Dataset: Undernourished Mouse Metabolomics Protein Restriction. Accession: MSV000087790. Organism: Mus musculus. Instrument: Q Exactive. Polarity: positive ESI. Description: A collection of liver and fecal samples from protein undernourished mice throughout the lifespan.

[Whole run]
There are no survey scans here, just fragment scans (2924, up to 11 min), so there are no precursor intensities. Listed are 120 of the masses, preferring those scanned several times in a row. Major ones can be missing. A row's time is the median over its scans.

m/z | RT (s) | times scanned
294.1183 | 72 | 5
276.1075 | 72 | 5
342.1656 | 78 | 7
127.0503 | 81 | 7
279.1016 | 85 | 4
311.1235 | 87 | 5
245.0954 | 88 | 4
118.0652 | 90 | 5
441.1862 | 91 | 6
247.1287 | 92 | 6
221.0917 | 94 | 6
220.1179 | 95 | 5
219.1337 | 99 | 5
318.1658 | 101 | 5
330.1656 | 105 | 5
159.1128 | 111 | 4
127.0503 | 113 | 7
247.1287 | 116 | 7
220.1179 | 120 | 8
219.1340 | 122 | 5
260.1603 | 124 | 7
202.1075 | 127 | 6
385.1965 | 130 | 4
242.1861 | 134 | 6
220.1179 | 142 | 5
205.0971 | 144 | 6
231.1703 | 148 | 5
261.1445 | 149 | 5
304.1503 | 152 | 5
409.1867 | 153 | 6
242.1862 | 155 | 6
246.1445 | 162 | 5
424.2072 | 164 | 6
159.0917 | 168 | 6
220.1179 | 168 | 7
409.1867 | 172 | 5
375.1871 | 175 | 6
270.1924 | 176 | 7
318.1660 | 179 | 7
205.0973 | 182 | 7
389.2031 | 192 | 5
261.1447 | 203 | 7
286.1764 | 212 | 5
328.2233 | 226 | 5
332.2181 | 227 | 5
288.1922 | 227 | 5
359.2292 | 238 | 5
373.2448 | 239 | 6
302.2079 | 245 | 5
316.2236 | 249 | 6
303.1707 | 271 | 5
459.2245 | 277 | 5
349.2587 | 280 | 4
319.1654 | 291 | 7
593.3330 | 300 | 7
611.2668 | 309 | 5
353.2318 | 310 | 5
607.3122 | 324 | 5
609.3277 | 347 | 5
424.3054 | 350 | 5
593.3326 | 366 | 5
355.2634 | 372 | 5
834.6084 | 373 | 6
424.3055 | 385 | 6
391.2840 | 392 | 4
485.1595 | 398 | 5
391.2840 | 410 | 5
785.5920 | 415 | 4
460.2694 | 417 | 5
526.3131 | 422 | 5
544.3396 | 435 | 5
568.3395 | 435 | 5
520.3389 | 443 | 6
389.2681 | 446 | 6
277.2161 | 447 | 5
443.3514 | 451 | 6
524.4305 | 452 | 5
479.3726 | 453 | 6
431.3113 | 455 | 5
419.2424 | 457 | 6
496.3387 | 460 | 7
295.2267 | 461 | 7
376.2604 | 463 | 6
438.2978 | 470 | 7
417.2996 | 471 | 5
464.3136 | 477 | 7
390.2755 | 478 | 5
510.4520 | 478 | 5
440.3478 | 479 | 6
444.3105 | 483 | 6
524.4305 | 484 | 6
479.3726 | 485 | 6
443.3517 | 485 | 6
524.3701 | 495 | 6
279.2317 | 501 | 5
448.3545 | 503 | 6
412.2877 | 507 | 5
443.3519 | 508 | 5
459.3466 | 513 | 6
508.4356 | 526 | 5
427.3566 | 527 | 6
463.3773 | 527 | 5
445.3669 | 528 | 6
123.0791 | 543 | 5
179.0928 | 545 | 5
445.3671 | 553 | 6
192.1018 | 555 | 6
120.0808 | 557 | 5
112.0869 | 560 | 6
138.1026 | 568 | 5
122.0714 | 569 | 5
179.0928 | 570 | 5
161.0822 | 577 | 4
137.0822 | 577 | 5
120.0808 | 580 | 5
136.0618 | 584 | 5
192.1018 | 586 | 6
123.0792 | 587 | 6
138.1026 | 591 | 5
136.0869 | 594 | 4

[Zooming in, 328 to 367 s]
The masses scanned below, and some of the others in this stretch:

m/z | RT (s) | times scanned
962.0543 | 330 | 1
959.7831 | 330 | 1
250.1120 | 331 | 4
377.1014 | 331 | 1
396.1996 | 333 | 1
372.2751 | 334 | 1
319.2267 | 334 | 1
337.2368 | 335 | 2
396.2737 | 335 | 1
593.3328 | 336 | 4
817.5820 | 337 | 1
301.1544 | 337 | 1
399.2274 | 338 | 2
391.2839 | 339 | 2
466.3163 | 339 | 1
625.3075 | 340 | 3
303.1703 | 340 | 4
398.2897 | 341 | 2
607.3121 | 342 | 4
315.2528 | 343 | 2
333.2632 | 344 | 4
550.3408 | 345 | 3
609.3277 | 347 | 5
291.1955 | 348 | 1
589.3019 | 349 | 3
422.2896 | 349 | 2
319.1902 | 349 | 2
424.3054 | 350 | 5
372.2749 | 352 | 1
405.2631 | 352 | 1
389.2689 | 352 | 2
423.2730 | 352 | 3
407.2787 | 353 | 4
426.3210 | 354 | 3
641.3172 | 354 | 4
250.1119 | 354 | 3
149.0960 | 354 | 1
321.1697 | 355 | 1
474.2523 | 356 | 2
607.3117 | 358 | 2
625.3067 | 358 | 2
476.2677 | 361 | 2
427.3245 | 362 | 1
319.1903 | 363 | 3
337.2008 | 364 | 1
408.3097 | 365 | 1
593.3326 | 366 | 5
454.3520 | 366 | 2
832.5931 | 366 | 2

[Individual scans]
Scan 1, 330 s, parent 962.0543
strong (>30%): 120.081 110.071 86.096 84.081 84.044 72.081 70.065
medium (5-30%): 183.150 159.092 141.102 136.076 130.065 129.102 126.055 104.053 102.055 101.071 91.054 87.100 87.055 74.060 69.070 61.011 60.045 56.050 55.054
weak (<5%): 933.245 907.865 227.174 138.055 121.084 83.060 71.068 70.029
Small ions: 159.092 C10H11N2+, 136.076 C8H10NO+, 130.065 C9H8N+, 129.102 C6H13N2O+, 126.055 C6H8NO2+, 120.081 C8H10N+, 110.071 C5H8N3+, 102.055 C4H8NO2+, 101.071 C4H9N2O+, 91.054 C7H7+, 87.055 C3H7N2O+, 86.096 C5H12N+, 84.081 C5H10N+, 84.044 C4H6NO+, 74.060 C3H8NO+, 72.081 C4H10N+, 70.065 C4H8N+, 69.070 C5H9+, 60.045 C2H6NO+, 56.050 C3H6N+, 55.054 C4H7+. Commonly read as 136.076 (tyrosine immonium), 120.081 (phenylalanine immonium), 110.071 (histidine immonium), though other structures fit.

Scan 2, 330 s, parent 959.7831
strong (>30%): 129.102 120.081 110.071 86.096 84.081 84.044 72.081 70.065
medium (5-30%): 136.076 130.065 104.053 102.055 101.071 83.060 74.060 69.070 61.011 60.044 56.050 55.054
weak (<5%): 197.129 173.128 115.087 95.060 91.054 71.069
Small ions: 136.076 C8H10NO+, 130.065 C9H8N+, 129.102 C6H13N2O+, 120.081 C8H10N+, 110.071 C5H8N3+, 102.055 C4H8NO2+, 101.071 C4H9N2O+, 86.096 C5H12N+, 84.081 C5H10N+, 84.044 C4H6NO+, 83.060 C4H7N2+, 74.060 C3H8NO+, 72.081 C4H10N+, 70.065 C4H8N+, 69.070 C5H9+, 60.044 C2H6NO+, 56.050 C3H6N+, 55.054 C4H7+. Commonly read as 136.076 (tyrosine immonium), 120.081 (phenylalanine immonium), 110.071 (histidine immonium), though other structures fit.

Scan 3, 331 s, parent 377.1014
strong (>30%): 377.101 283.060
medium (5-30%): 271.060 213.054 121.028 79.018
C22H17O6+; most likely C22H16O6 as [M+H]+. No structure assigned. (p = 0.97).
Fragment ions: 79.018 = C5H3O+; 121.028 = C7H5O2+; 213.054 = C13H9O3+; 271.060 = C15H11O5+; 283.060 = C16H11O5+; 377.101 = C22H17O6+ (precursor)
Possible structures for C22H16O6 [M+H]+ (probability): O=c1cc(-c2ccc(O)cc2)oc2c(Cc3ccccc3O)c(O)cc(O)c12 (in silico), p=0.08; O=c1cc(-c2ccc(O)cc2)oc2c(Cc3ccc(O)cc3)c(O)cc(O)c12, p=0.05; none of these, p=0.87

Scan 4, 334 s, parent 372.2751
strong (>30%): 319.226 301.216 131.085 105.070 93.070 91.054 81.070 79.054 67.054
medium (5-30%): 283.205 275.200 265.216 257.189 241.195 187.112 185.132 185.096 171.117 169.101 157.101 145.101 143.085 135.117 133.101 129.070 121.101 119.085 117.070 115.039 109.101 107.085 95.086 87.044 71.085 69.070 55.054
Putatively dinoprost (C20H34O5, [M+NH4]+): CCCCCC(O)C=CC1C(O)CC(O)C1CC=CCCCC(=O)O.
Fragment ions: 55.054 = C4H7+; 67.054 = C5H7+; 69.070 = C5H9+; 79.054 = C6H7+; 81.070 = C6H9+; 91.054 = C7H7+; 93.070 = C7H9+; 95.086 = C7H11+; 105.070 = C8H9+; 107.085 = C8H11+; 117.070 = C9H9+; 119.085 = C9H11+; 121.101 = C9H13+; 129.070 = C10H9+; 131.085 = C10H11+; 133.101 = C10H13+; 143.085 = C11H11+; 145.101 = C11H13+; 157.101 = C12H13+; 169.101 = C13H13+; 171.117 = C13H15+; 185.096 = C13H13O+; 185.132 = C14H17+; 187.112 = C13H15O+; 241.195 = C18H25+; 257.189 = C18H25O+; 265.216 = C17H29O2+; 275.200 = C18H27O2+; 283.205 = C20H27O+; 301.216 = C20H29O2+; 319.226 = C20H31O3+

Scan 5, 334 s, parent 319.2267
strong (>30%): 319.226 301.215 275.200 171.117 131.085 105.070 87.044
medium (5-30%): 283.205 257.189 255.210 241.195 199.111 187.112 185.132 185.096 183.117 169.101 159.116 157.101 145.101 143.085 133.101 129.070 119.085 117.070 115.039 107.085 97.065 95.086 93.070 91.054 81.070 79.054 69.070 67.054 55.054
Appears at about the same time as scan 4, and together they fit one molecule, C20H34O5, as [M+NH4]+ there and [M+H-2H2O]+ here. That would make the ion C20H31O3+.
Fragment ions: 55.054 = C4H7+; 67.054 = C5H7+; 69.070 = C5H9+; 79.054 = C6H7+; 81.070 = C6H9+; 87.044 = C4H7O2+; 91.054 = C7H7+; 93.070 = C7H9+; 95.086 = C7H11+; 97.065 = C6H9O+; 105.070 = C8H9+; 107.085 = C8H11+; 115.039 = C5H7O3+; 117.070 = C9H9+; 119.085 = C9H11+; 129.070 = C10H9+; 131.085 = C10H11+; 133.101 = C10H13+; 143.085 = C11H11+; 145.101 = C11H13+; 157.101 = C12H13+; 159.116 = C12H15+; 169.101 = C13H13+; 171.117 = C13H15+; 185.132 = C14H17+; 187.112 = C13H15O+; 241.195 = C18H25+; 255.210 = C19H27+; 257.189 = C18H25O+; 275.200 = C18H27O2+; 283.205 = C20H27O+; 301.215 = C20H29O2+; 319.226 = C20H31O3+ (precursor)

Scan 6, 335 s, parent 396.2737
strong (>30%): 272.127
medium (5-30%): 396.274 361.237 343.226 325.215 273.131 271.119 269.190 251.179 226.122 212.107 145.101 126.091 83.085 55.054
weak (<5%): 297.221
Best ion formula, uncertain: C22H38NO5+. Much of the strong signal is not assigned to this ion.

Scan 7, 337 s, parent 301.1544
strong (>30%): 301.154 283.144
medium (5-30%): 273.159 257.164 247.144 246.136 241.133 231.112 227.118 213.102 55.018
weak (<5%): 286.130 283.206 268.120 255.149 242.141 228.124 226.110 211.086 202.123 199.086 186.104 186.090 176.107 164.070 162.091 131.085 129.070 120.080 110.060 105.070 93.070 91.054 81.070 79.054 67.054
The ion is C17H21N2O3+. (p = 0.99).
Fragment ions: 55.018 = C3H3O+; 67.054 = C5H7+; 79.054 = C6H7+; 81.070 = C6H9+; 91.054 = C7H7+; 93.070 = C7H9+; 105.070 = C8H9+; 110.060 = C6H8NO+; 120.080 = C8H10N+; 129.070 = C10H9+; 131.085 = C10H11+; 162.091 = C10H12NO+; 164.070 = C9H10NO2+; 176.107 = C11H14NO+; 186.090 = C12H12NO+; 199.086 = C12H11N2O+; 202.123 = C13H16NO+; 211.086 = C13H11N2O+; 213.102 = C13H13N2O+; 227.118 = C14H15N2O+; 231.112 = C13H15N2O2+; 241.133 = C15H17N2O+; 246.136 = C14H18N2O2+•; 247.144 = C14H19N2O2+; 255.149 = C16H19N2O+; 257.164 = C16H21N2O+; 273.159 = C16H21N2O2+; 283.144 = C17H19N2O2+; 301.154 = C17H21N2O3+ (precursor)

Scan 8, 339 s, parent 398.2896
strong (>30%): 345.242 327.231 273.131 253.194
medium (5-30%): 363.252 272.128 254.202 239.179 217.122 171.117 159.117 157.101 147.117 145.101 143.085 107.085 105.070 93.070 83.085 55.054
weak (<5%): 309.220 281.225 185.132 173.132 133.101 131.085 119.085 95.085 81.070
C22H40NO5+; most likely C22H36O5 as [M+NH4]+. No structure assigned. (p = 0.97).
Fragment ions: 55.054 = C4H7+; 81.070 = C6H9+; 83.085 = C6H11+; 93.070 = C7H9+; 95.085 = C7H11+; 105.070 = C8H9+; 107.085 = C8H11+; 119.085 = C9H11+; 131.085 = C10H11+; 133.101 = C10H13+; 143.085 = C11H11+; 145.101 = C11H13+; 147.117 = C11H15+; 157.101 = C12H13+; 159.117 = C12H15+; 171.117 = C13H15+; 173.132 = C13H17+; 185.132 = C14H17+; 217.122 = C14H17O2+; 253.194 = C19H25+; 281.225 = C21H29+; 309.220 = C22H29O+; 327.231 = C22H31O2+; 345.242 = C22H33O3+; 363.252 = C22H35O4+
Possible structures for C22H36O5 [M+NH4]+ (probability): Bisnorcholic acid, CC(C(=O)O)C1CCC2C3C(O)CC4CC(O)CCC4(C)C3CC(O)C12C, p=0.40; Dinoravicholic acid, CC(C(=O)O)C1C(O)CC2C3C(O)CC4CC(O)CCC4(C)C3CCC21C, p=0.08; Dinorhyocholic acid, CC(C(=O)O)C1CCC2C3C(O)C(O)C4CC(O)CCC4(C)C3CCC12C, p=0.05; none of these, p=0.47

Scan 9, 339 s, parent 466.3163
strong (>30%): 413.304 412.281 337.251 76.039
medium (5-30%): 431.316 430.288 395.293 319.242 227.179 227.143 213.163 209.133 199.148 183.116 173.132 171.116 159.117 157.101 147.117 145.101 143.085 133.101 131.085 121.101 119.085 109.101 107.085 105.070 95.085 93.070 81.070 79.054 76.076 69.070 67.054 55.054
Putatively glycocholic acid (C26H43NO6, [M+H]+): OC(=O)CNC(=O)CCC(C)C1CCC2C3C(O)CC4CC(O)CCC4(C)C3CC(O)C12C.
Fragment ions: 55.054 = C4H7+; 67.054 = C5H7+; 76.039 = C2H6NO2+; 79.054 = C6H7+; 81.070 = C6H9+; 93.070 = C7H9+; 95.085 = C7H11+; 105.070 = C8H9+; 107.085 = C8H11+; 109.101 = C8H13+; 119.085 = C9H11+; 121.101 = C9H13+; 131.085 = C10H11+; 133.101 = C10H13+; 143.085 = C11H11+; 145.101 = C11H13+; 147.117 = C11H15+; 157.101 = C12H13+; 159.117 = C12H15+; 171.116 = C13H15+; 173.132 = C13H17+; 183.116 = C14H15+; 199.148 = C15H19+; 209.133 = C16H17+; 213.163 = C16H21+; 227.143 = C16H19O+; 227.179 = C17H23+; 319.242 = C24H31+; 337.251 = C24H33O+; 412.281 = C23H40O6+•

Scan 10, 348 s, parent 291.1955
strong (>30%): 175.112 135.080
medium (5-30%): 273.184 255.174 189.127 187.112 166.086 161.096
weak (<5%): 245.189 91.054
The ion is C18H27O3+. (p = 0.99).
Fragment ions: 91.054 = C7H7+; 135.080 = C9H11O+; 161.096 = C11H13O+; 175.112 = C12H15O+; 187.112 = C13H15O+; 189.127 = C13H17O+; 245.189 = C17H25O+; 255.174 = C18H23O+; 273.184 = C18H25O2+

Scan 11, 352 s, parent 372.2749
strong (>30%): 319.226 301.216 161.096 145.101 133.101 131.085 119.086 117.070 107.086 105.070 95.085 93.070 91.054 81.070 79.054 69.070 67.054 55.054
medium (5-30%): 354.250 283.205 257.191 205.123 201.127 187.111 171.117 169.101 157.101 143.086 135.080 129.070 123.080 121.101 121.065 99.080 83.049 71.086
C20H38NO5+; most likely C20H34O5 as [M+NH4]+. No structure assigned. (p = 0.95).
Fragment ions: 55.054 = C4H7+; 67.054 = C5H7+; 69.070 = C5H9+; 71.086 = C5H11+; 79.054 = C6H7+; 81.070 = C6H9+; 83.049 = C5H7O+; 91.054 = C7H7+; 93.070 = C7H9+; 95.085 = C7H11+; 99.080 = C6H11O+; 105.070 = C8H9+; 107.086 = C8H11+; 117.070 = C9H9+; 119.086 = C9H11+; 121.065 = C8H9O+; 121.101 = C9H13+; 123.080 = C8H11O+; 129.070 = C10H9+; 131.085 = C10H11+; 133.101 = C10H13+; 135.080 = C9H11O+; 143.086 = C11H11+; 145.101 = C11H13+; 157.101 = C12H13+; 161.096 = C11H13O+; 169.101 = C13H13+; 171.117 = C13H15+; 187.111 = C13H15O+; 201.127 = C14H17O+; 257.191 = C18H25O+; 283.205 = C20H27O+; 301.216 = C20H29O2+; 319.226 = C20H31O3+
Possible structures for C20H34O5 [M+NH4]+ (probability): 13,14-dihydro-15-keto-PGF2alpha (LMFA03010027), CCCCCC(=O)CCC1C(O)CC(O)C1CC=CCCCC(=O)O, p=0.36; none of these, p=0.64

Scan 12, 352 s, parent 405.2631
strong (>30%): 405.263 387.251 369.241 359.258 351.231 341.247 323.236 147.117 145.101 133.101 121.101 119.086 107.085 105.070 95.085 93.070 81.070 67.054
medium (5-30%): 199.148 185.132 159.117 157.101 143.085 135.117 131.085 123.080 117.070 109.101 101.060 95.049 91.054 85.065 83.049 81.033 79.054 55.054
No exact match. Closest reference: cholic acid, CC(CCC(=O)O)C1CCC2C3C(O)CC4CC(O)CCC4(C)C3CC(O)C12C ([M+H-H2O]+ 391.2843), shifted by +13.9793 (+O -H2). 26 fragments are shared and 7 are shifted. Ion formula C24H37O5+. Likely change: CH2 oxidized to a carbonyl. The link is tentative.
Fragment ions: 55.054 = C4H7+; 67.054 = C5H7+; 79.054 = C6H7+; 81.033 = C5H5O+; 81.070 = C6H9+; 83.049 = C5H7O+; 91.054 = C7H7+; 93.070 = C7H9+; 95.049 = C6H7O+; 95.085 = C7H11+; 101.060 = C5H9O2+; 105.070 = C8H9+; 107.085 = C8H11+; 109.101 = C8H13+; 117.070 = C9H9+; 119.086 = C9H11+; 121.101 = C9H13+; 123.080 = C8H11O+; 131.085 = C10H11+; 133.101 = C10H13+; 135.117 = C10H15+; 143.085 = C11H11+; 145.101 = C11H13+; 147.117 = C11H15+; 157.101 = C12H13+; 159.117 = C12H15+; 185.132 = C14H17+; 199.148 = C15H19+; 323.236 = C23H31O+; 351.231 = C24H31O2+; 369.241 = C24H33O3+; 387.251 = C24H35O4+; 405.263 = C24H37O5+ (precursor)

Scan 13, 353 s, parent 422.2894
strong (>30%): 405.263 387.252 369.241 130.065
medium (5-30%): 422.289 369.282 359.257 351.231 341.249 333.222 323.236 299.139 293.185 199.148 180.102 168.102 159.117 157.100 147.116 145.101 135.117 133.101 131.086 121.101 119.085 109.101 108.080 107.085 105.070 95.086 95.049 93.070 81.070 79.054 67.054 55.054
The ion is C24H40NO5+. (p = 1.00).
Fragment ions: 55.054 = C4H7+; 67.054 = C5H7+; 79.054 = C6H7+; 81.070 = C6H9+; 93.070 = C7H9+; 95.049 = C6H7O+; 95.086 = C7H11+; 105.070 = C8H9+; 107.085 = C8H11+; 109.101 = C8H13+; 119.085 = C9H11+; 121.101 = C9H13+; 131.086 = C10H11+; 133.101 = C10H13+; 135.117 = C10H15+; 145.101 = C11H13+; 147.116 = C11H15+; 157.100 = C12H13+; 159.117 = C12H15+; 168.102 = C9H14NO2+; 180.102 = C10H14NO2+; 199.148 = C15H19+; 323.236 = C23H31O+; 333.222 = C24H29O+; 351.231 = C24H31O2+; 359.257 = C23H35O3+; 369.241 = C24H33O3+; 387.252 = C24H35O4+; 405.263 = C24H37O5+; 422.289 = C24H40NO5+ (precursor)

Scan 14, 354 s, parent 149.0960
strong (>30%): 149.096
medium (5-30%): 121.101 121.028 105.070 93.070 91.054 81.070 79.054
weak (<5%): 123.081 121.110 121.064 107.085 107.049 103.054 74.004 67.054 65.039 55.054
The ion is C10H13O+. (p = 1.00).
Fragment ions: 55.054 = C4H7+; 65.039 = C5H5+; 67.054 = C5H7+; 79.054 = C6H7+; 81.070 = C6H9+; 91.054 = C7H7+; 93.070 = C7H9+; 103.054 = C8H7+; 105.070 = C8H9+; 107.049 = C7H7O+; 107.085 = C8H11+; 121.064 = C8H9O+; 121.101 = C9H13+; 123.081 = C8H11O+; 149.096 = C10H13O+ (precursor)

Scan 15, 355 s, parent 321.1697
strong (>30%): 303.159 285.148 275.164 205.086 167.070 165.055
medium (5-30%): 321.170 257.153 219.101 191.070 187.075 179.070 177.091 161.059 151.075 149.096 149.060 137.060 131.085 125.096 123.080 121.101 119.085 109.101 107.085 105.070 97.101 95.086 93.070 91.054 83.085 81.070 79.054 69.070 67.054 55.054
The ion is C18H25O5+. (p = 0.93).
Fragment ions: 55.054 = C4H7+; 67.054 = C5H7+; 69.070 = C5H9+; 79.054 = C6H7+; 81.070 = C6H9+; 83.085 = C6H11+; 91.054 = C7H7+; 93.070 = C7H9+; 95.086 = C7H11+; 97.101 = C7H13+; 105.070 = C8H9+; 107.085 = C8H11+; 109.101 = C8H13+; 119.085 = C9H11+; 121.101 = C9H13+; 123.080 = C8H11O+; 125.096 = C8H13O+; 131.085 = C10H11+; 137.060 = C8H9O2+; 149.060 = C9H9O2+; 149.096 = C10H13O+; 151.075 = C9H11O2+; 161.059 = C10H9O2+; 165.055 = C9H9O3+; 167.070 = C9H11O3+; 177.091 = C11H13O2+; 179.070 = C10H11O3+; 187.075 = C12H11O2+; 191.070 = C11H11O3+; 205.086 = C12H13O3+; 219.101 = C13H15O3+; 257.153 = C17H21O2+; 275.164 = C17H23O3+; 285.148 = C18H21O3+; 303.159 = C18H23O4+; 321.170 = C18H25O5+ (precursor)

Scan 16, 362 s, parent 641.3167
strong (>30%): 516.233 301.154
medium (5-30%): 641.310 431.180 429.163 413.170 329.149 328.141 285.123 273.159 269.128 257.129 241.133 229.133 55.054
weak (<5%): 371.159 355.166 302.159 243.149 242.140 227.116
Small ions: 55.054 C4H7+. Ranked ion formulas (unconfirmed): C33H45N4O9+ 0.11.

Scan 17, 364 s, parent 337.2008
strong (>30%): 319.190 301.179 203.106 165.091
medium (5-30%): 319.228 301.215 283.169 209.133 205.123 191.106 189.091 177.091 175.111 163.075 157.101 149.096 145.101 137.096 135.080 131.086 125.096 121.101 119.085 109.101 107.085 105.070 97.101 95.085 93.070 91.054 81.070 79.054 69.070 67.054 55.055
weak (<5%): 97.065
The ion is C19H29O5+. (p = 0.99).
Fragment ions: 55.055 = C4H7+; 67.054 = C5H7+; 69.070 = C5H9+; 79.054 = C6H7+; 81.070 = C6H9+; 91.054 = C7H7+; 93.070 = C7H9+; 95.085 = C7H11+; 97.065 = C6H9O+; 97.101 = C7H13+; 105.070 = C8H9+; 107.085 = C8H11+; 109.101 = C8H13+; 119.085 = C9H11+; 121.101 = C9H13+; 125.096 = C8H13O+; 131.086 = C10H11+; 135.080 = C9H11O+; 137.096 = C9H13O+; 145.101 = C11H13+; 149.096 = C10H13O+; 157.101 = C12H13+; 163.075 = C10H11O2+; 165.091 = C10H13O2+; 175.111 = C12H15O+; 177.091 = C11H13O2+; 189.091 = C12H13O2+; 191.106 = C12H15O2+; 203.106 = C13H15O2+; 205.123 = C13H17O2+; 209.133 = C16H17+; 283.169 = C19H23O2+; 301.179 = C19H25O3+; 319.190 = C19H27O4+

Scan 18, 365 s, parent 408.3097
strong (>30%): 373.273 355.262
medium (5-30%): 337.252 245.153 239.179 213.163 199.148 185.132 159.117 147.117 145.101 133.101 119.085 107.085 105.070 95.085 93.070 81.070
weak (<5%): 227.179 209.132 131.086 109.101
[M+NH4]+ of C24H38O4; a weak lead is 7alpha-hydroxy-3-oxo-5beta-cholan-24-oate, CC(CCC(=O)O)C1CCC2C3C(O)CC4CC(=O)CCC4(C)C3CCC12C or something close to it. (p = 0.67). Likely class: Steroids and steroid derivatives.
Fragment ions: 81.070 = C6H9+; 93.070 = C7H9+; 95.085 = C7H11+; 105.070 = C8H9+; 107.085 = C8H11+; 109.101 = C8H13+; 119.085 = C9H11+; 131.086 = C10H11+; 133.101 = C10H13+; 145.101 = C11H13+; 147.117 = C11H15+; 159.117 = C12H15+; 185.132 = C14H17+; 199.148 = C15H19+; 209.132 = C16H17+; 213.163 = C16H21+; 337.252 = C24H33O+; 355.262 = C24H35O2+; 373.273 = C24H37O3+

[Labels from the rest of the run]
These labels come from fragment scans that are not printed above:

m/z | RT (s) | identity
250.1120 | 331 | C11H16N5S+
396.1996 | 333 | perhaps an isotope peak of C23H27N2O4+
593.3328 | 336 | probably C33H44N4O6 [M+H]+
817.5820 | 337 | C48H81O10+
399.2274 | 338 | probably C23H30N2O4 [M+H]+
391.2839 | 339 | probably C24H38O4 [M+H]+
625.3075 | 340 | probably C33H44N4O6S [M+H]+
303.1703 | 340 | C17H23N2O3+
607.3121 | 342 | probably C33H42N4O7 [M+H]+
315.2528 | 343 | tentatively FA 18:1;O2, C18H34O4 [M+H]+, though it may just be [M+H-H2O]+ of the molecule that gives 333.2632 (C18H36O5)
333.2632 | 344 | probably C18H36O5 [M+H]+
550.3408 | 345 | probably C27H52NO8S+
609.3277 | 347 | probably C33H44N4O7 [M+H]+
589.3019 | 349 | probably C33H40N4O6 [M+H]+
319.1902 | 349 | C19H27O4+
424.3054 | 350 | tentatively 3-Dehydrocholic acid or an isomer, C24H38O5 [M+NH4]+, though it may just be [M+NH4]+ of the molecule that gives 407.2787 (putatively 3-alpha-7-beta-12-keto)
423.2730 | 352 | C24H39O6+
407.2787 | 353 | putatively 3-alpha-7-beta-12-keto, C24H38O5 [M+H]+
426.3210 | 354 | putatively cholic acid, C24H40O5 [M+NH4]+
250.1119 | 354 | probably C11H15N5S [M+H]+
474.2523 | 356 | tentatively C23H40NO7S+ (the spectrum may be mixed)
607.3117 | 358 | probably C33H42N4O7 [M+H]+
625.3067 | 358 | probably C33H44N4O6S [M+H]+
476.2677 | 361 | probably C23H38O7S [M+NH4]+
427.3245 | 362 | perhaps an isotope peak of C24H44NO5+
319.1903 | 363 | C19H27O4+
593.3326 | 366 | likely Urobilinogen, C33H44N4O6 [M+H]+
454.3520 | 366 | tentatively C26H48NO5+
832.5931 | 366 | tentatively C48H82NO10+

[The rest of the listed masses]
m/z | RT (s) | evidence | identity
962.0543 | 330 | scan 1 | unassigned
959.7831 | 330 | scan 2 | unassigned
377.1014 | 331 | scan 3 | probably C22H16O6 [M+H]+
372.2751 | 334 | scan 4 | putatively dinoprost, C20H34O5 [M+NH4]+
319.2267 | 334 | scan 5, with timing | probably [M+H-2H2O]+ of the molecule that gives 372.2751 (putatively dinoprost)
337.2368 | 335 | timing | probably [M+H-H2O]+ of the molecule that gives 372.2751 (putatively dinoprost)
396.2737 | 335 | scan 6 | tentatively C22H38NO5+ (the spectrum may be mixed)
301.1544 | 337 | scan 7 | C17H21N2O3+
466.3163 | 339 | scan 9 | putatively glycocholic acid, C26H43NO6 [M+H]+
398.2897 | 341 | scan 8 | probably C22H36O5 [M+NH4]+
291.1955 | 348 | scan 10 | C18H27O3+
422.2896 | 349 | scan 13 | C24H40NO5+
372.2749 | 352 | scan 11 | probably C20H34O5 [M+NH4]+
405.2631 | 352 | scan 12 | C24H37O5+
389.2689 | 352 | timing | probably [M+H-H2O]+ of the molecule that gives 407.2787 (putatively 3-alpha-7-beta-12-keto)
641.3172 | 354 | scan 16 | unassigned
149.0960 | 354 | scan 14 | C10H13O+
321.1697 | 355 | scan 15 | C18H25O5+
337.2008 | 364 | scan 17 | C19H29O5+
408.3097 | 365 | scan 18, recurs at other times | tentatively 7alpha-hydroxy-3-oxo-5beta-cholan-24-oate or an isomer, C24H38O4 [M+NH4]+ (perhaps background, or a peak's tail)

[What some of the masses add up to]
- At 334 s, 3 masses probably come from one molecule, putatively dinoprost (C20H34O5): 372.2751 [M+NH4]+, 337.2368 [M+H-H2O]+ and 319.2267 [M+H-2H2O]+.
- At 353 s, 2 masses probably come from one molecule, putatively 3-alpha-7-beta-12-keto (C24H38O5): 407.2787 [M+H]+ and 389.2689 [M+H-H2O]+.